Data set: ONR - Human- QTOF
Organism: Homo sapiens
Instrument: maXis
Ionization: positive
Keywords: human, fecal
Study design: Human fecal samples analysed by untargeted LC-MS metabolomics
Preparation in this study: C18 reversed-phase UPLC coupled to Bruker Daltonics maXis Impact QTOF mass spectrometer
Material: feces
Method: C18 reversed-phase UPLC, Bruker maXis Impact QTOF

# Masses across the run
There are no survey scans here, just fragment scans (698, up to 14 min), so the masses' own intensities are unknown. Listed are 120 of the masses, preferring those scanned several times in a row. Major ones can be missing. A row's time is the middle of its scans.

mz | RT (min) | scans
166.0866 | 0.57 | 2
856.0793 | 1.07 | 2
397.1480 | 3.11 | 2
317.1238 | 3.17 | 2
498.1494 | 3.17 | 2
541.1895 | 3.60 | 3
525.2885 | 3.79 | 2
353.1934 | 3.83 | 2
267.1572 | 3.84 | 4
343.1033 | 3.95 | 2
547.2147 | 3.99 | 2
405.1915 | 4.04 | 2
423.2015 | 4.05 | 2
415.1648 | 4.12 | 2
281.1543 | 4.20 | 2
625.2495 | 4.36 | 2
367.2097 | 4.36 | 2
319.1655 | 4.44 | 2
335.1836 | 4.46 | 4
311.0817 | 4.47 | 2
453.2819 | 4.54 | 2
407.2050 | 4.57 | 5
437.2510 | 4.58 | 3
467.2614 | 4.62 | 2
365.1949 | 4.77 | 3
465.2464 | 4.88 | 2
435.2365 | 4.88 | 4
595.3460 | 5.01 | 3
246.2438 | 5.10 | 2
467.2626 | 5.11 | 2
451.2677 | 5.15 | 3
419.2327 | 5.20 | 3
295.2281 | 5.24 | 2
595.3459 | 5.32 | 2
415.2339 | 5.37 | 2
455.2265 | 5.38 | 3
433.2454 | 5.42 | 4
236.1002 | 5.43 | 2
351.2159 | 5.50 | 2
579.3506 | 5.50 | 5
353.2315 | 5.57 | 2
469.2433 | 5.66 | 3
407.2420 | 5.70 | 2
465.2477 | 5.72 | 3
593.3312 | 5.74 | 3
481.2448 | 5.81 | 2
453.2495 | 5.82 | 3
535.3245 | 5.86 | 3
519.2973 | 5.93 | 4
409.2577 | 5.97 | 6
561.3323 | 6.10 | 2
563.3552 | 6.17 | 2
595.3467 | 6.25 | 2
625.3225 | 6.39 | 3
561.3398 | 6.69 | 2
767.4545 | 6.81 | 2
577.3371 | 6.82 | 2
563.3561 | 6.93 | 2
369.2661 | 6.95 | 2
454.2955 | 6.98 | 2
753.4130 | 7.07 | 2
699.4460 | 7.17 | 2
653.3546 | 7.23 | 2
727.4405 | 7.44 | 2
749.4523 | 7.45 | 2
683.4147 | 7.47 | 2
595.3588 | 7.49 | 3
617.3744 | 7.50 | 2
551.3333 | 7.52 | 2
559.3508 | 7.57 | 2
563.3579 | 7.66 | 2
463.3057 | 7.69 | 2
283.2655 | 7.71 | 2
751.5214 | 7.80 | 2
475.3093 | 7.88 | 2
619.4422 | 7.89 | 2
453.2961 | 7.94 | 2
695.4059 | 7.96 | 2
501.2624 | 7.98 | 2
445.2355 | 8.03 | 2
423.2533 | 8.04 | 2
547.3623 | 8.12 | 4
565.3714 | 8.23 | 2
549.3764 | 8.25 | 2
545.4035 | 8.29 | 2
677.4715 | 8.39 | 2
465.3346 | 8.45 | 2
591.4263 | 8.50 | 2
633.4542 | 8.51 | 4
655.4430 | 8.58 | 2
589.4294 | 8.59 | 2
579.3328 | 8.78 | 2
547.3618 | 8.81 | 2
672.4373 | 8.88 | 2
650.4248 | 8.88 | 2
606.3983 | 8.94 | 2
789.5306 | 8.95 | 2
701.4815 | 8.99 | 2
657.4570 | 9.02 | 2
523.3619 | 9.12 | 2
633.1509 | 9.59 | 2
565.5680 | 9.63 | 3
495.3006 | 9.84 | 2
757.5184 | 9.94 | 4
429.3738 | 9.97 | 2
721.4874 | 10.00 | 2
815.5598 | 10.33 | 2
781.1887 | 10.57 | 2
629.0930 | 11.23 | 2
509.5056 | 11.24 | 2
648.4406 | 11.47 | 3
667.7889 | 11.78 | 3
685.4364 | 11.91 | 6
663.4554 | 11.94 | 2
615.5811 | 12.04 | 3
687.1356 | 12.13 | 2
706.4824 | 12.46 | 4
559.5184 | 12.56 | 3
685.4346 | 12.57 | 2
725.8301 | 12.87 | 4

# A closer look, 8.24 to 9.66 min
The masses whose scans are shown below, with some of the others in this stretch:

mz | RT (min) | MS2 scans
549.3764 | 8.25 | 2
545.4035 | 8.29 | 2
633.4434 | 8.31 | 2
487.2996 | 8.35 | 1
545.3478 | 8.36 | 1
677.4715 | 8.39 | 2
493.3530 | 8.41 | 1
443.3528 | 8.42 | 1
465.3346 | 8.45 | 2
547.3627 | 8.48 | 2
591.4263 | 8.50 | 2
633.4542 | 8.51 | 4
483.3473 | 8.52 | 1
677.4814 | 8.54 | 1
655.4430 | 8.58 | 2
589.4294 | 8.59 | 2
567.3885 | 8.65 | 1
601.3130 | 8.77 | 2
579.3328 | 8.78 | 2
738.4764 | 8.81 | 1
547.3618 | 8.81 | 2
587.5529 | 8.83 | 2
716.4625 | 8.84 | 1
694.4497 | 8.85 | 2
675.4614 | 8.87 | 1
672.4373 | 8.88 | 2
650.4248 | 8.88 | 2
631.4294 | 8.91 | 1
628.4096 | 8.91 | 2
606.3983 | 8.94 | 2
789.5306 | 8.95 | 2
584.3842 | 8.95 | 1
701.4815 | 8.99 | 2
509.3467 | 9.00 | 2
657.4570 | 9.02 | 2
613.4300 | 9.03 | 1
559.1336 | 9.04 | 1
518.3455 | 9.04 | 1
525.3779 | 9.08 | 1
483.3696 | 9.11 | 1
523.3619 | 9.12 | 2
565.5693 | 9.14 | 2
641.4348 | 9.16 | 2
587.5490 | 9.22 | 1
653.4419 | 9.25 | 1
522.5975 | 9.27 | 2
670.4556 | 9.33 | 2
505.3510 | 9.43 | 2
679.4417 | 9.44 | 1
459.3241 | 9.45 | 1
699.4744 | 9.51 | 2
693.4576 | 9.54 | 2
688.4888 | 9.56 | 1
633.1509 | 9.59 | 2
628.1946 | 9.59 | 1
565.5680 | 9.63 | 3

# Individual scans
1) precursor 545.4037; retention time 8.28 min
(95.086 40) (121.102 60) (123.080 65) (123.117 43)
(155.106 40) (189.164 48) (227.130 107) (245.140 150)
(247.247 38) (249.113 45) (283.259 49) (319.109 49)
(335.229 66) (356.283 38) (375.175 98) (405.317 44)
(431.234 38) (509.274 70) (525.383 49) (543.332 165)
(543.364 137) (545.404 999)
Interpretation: By mass alone: 123.117 C9H15+, 121.102 C9H13+, 95.086 C7H11+.

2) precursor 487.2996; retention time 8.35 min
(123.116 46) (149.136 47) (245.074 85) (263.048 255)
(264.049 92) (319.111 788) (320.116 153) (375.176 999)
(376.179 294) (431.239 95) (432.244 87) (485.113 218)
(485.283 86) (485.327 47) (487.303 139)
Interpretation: Tentatively CC(C)(C)c1cc2c(c(C(C)(C)C)c1)OP(=O)(O)Oc1c(cc(C(C)(C)C)cc1C(C)(C)C)C2 (C29H43O4P, [M+H]+). Estimated probability 0.58. Class: Organic phosphoric acids and derivatives.
Possible structures for C29H43O4P [M+H]+ (probability): CC(C)(C)c1cc2c(c(C(C)(C)C)c1)OP(=O)(O)Oc1c(cc(C(C)(C)C)cc1C(C)(C)C)C2, p=58% | not listed, p=42%

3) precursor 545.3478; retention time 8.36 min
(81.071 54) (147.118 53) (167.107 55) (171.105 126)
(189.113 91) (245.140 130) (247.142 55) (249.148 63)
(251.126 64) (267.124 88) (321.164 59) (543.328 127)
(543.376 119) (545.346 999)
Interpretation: Ion formula probably C30H50NaO7+. A better scan would help confirm this. Estimated probability 0.77.

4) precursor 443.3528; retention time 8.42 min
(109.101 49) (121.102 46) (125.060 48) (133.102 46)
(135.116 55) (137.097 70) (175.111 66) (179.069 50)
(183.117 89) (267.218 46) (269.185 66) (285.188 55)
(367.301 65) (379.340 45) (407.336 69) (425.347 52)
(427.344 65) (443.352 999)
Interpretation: Composition C29H47O3+; not identified further. A better scan would help confirm this.

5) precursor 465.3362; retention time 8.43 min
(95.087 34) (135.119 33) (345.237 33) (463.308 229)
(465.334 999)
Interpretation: Composition C29H46NaO3+; not identified further. This ion alone may not settle the call.

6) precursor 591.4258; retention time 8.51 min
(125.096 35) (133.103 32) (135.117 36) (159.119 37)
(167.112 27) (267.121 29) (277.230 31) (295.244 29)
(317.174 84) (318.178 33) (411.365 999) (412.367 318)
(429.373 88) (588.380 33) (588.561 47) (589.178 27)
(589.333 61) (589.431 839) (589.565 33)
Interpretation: Ion formula probably C35H59O7+.

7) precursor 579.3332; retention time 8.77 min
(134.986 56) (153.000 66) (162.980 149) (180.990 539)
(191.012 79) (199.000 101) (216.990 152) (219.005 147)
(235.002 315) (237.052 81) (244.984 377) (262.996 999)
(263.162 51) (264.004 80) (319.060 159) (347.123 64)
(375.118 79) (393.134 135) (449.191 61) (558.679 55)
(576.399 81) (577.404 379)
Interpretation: Ion formula probably C28H52O10P+. Estimated probability 0.67.

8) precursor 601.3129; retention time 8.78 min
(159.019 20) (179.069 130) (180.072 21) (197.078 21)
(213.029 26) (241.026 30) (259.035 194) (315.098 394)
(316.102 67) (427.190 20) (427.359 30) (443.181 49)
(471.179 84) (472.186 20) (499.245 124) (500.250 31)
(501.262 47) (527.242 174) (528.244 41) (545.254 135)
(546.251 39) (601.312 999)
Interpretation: C28H51NaO10P+; most likely C28H51O10P as [M+Na]+. No structure assigned. Estimated probability 0.84.

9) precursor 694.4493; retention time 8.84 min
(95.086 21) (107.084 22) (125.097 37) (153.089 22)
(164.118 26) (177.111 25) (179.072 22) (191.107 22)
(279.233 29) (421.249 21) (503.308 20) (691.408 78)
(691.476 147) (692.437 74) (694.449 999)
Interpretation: By mass alone: 125.097 C8H13O+, 95.086 C7H11+.

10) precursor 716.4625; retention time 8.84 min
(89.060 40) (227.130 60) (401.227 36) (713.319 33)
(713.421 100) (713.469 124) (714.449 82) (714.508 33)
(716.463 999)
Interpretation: Ion formula probably C34H70NO12S+. A better scan would help confirm this.

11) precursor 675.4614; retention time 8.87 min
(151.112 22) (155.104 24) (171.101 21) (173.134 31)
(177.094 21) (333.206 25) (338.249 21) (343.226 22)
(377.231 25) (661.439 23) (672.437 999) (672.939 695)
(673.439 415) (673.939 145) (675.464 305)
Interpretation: Ion formula probably C34H68NaO11+.

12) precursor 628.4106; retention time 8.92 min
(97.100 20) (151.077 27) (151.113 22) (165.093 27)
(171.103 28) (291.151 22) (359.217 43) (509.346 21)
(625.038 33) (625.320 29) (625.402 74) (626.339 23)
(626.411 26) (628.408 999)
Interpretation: Ion formula probably C30H62NO10S+. A better scan would help confirm this.

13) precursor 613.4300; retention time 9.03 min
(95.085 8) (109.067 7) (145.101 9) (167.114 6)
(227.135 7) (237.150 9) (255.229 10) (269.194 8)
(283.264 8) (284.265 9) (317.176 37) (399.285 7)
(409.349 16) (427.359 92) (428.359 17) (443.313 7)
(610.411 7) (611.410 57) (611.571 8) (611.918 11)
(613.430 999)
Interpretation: By mass alone: 145.101 C11H13+, 95.085 C7H11+.

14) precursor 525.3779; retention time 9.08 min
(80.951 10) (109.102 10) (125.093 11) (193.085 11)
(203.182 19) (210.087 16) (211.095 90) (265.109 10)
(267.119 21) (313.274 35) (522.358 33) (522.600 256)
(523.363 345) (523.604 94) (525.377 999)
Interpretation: C28H54NaO7+; most likely C28H54O7 as [M+Na]+. No structure assigned.

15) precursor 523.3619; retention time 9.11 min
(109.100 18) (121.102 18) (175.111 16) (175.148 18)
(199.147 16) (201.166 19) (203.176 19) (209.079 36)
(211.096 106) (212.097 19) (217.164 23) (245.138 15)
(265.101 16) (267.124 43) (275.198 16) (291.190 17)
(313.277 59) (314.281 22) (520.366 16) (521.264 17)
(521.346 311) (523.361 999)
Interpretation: Composition C28H52NaO7+; not identified further.

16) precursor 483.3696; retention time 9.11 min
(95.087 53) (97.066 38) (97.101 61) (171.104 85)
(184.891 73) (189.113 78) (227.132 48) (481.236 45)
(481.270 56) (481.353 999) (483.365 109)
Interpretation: Ion formula probably C28H51O6+. This ion alone may not settle the call.

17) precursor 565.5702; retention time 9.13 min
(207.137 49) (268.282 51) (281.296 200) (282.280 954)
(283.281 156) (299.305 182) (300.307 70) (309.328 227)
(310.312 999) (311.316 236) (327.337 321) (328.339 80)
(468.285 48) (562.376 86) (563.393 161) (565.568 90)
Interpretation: Likely N-[2-(hexadecanoylamino)ethyl]octadecanamide, CCCCCCCCCCCCCCCCCC(=O)NCCNC(=O)CCCCCCCCCCCCCCC or a close isomer (C36H72N2O2, [M+H]+). Estimated probability 0.73. Class: Fatty Acyls.

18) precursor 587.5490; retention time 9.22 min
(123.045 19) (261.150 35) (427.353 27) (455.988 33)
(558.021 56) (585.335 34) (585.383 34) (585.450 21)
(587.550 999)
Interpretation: Comes out with scan 17, and together they fit one molecule, C36H72N2O2, as [M+H]+ there and [M+Na]+ here. So this ion is probably C36H72N2NaO2+.

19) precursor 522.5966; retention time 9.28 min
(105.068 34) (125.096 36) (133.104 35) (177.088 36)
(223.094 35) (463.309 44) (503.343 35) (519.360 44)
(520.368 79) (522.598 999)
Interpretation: Ion formula probably C36H76N+. A better scan would help confirm this.

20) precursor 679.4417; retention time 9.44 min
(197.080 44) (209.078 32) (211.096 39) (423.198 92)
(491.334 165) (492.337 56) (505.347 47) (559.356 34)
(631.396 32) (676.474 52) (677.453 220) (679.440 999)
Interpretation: Composition C36H64NaO10+; not identified further. A better scan would help confirm this.

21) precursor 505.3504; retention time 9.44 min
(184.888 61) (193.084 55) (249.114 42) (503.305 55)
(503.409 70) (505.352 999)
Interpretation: Ion formula probably C28H50NaO6+. A better scan would help confirm this.

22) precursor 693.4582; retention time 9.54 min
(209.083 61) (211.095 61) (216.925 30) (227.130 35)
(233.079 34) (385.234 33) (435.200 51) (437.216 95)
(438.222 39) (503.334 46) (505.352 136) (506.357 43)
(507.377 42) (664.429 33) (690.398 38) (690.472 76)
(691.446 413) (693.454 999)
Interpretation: Assigned product ions: 437.216 C21H34NaO8+, 435.200 C21H32NaO8+, 211.095 C9H16NaO4+. Composition C37H66NaO10+; not identified further.

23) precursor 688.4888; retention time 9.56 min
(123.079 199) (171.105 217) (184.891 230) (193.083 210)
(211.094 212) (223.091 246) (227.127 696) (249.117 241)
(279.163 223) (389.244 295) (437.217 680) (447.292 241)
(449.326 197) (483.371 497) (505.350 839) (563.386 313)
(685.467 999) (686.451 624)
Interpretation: Ranked ion formulas (unconfirmed): C35H72NNaO8P+, score 0.33.

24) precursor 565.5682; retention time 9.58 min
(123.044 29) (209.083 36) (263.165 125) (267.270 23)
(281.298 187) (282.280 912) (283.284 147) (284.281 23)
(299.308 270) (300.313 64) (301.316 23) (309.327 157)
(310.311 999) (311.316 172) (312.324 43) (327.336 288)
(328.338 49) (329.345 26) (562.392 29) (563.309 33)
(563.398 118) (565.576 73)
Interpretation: C36H73N2O2+; most likely C36H72N2O2 as [M+H]+. No structure assigned. A better scan would help confirm this. Estimated probability 0.72.
Possible structures for C36H72N2O2 [M+H]+ (probability): N-[2-(hexadecanoylamino)ethyl]octadecanamide, CCCCCCCCCCCCCCCCCC(=O)NCCNC(=O)CCCCCCCCCCCCCCC, p=16% | N-[4-(hexadecanoylamino)butyl]hexadecanamide, CCCCCCCCCCCCCCCC(=O)NCCCCNC(=O)CCCCCCCCCCCCCCC, p=8% | not listed, p=76%

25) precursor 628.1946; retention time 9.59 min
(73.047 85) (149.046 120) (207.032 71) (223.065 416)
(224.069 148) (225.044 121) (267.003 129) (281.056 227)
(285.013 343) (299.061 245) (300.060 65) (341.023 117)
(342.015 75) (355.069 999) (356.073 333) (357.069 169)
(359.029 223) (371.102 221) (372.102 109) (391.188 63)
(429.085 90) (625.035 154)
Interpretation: Likely siloxane background ion. Estimated probability 0.95.

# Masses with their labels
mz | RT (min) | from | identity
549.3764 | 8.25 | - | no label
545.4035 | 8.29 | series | probably a PEG-type polymer or detergent, in a series 44.026 Da apart in neutral mass
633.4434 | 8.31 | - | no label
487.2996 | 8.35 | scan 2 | tentatively CC(C)(C)c1cc2c(c(C(C)(C)C)c1)OP(=O)(O)Oc1c(cc(C(C)(C)C)cc1C(C)(C)C)C2, C29H43O4P [M+H]+, usually a lab contaminant
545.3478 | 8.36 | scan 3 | tentatively C30H50NaO7+
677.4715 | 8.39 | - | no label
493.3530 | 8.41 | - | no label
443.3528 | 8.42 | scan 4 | probably C29H47O3+
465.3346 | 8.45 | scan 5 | probably C29H46NaO3+
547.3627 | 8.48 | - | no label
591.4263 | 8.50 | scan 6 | tentatively C35H59O7+
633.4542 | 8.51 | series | probably a PEG-type polymer or detergent, in a series 44.026 Da apart in neutral mass
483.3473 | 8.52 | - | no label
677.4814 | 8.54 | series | probably a PEG-type polymer or detergent, in a series 44.026 Da apart in neutral mass
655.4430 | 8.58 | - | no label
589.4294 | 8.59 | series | probably a PEG-type polymer or detergent, in a series 44.026 Da apart in neutral mass
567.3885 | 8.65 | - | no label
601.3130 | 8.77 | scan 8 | probably C28H51O10P [M+Na]+
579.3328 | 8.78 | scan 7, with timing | probably [M+H]+ of the molecule that gives 601.3130 (C28H51O10P)
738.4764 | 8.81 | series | probably a PEG-type polymer or detergent, in a series 44.026 Da apart in neutral mass
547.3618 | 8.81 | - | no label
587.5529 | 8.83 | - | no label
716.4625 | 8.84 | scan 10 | tentatively C34H70NO12S+, in a PEG-type series, so probably a contaminant
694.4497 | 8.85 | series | probably a PEG-type polymer or detergent, in a series 44.026 Da apart in neutral mass
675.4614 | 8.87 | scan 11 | tentatively C34H68NaO11+
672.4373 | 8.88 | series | probably a PEG-type polymer or detergent, in a series 44.026 Da apart in neutral mass
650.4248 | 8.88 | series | probably a PEG-type polymer or detergent, in a series 44.026 Da apart in neutral mass
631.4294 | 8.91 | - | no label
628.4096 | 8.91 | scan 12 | tentatively C30H62NO10S+, in a PEG-type series, so probably a contaminant
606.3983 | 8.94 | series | probably a PEG-type polymer or detergent, in a series 44.026 Da apart in neutral mass
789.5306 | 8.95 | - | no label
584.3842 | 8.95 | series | probably a PEG-type polymer or detergent, in a series 44.026 Da apart in neutral mass
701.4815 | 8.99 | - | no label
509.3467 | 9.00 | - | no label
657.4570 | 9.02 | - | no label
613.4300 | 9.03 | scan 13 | no label
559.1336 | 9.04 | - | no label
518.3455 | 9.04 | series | probably a PEG-type polymer or detergent, in a series 44.026 Da apart in neutral mass
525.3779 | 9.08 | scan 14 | probably C28H54O7 [M+Na]+
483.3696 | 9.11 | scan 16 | tentatively C28H51O6+
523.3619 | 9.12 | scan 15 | probably C28H52NaO7+
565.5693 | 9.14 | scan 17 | likely N-[2-(hexadecanoylamino)ethyl]octadecanamide or an isomer, C36H72N2O2 [M+H]+, usually a lab contaminant
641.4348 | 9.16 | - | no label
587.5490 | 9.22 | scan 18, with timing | probably [M+Na]+ of the molecule that gives 565.5693 (likely N-[2-(hexadecanoylamino)ethyl]octadecanamide or an isomer), usually a lab contaminant
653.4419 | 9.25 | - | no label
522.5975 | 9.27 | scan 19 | tentatively C36H76N+
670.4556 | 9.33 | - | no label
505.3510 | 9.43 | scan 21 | tentatively C28H50NaO6+
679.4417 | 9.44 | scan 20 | probably C36H64NaO10+
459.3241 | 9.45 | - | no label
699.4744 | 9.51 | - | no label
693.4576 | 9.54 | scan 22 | probably C37H66NaO10+
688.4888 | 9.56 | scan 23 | no label
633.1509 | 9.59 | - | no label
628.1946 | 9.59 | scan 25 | probably a siloxane background ion
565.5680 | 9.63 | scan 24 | probably C36H72N2O2 [M+H]+

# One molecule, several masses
- At 8.77 min, 2 masses probably come from one molecule, C28H51O10P: 601.3130 [M+Na]+ and 579.3328 [M+H]+.
- At 9.14 min, 2 masses probably come from one molecule, likely N-[2-(hexadecanoylamino)ethyl]octadecanamide or an isomer (C36H72N2O2), usually a lab contaminant: 565.5693 [M+H]+ and 587.5490 [M+Na]+.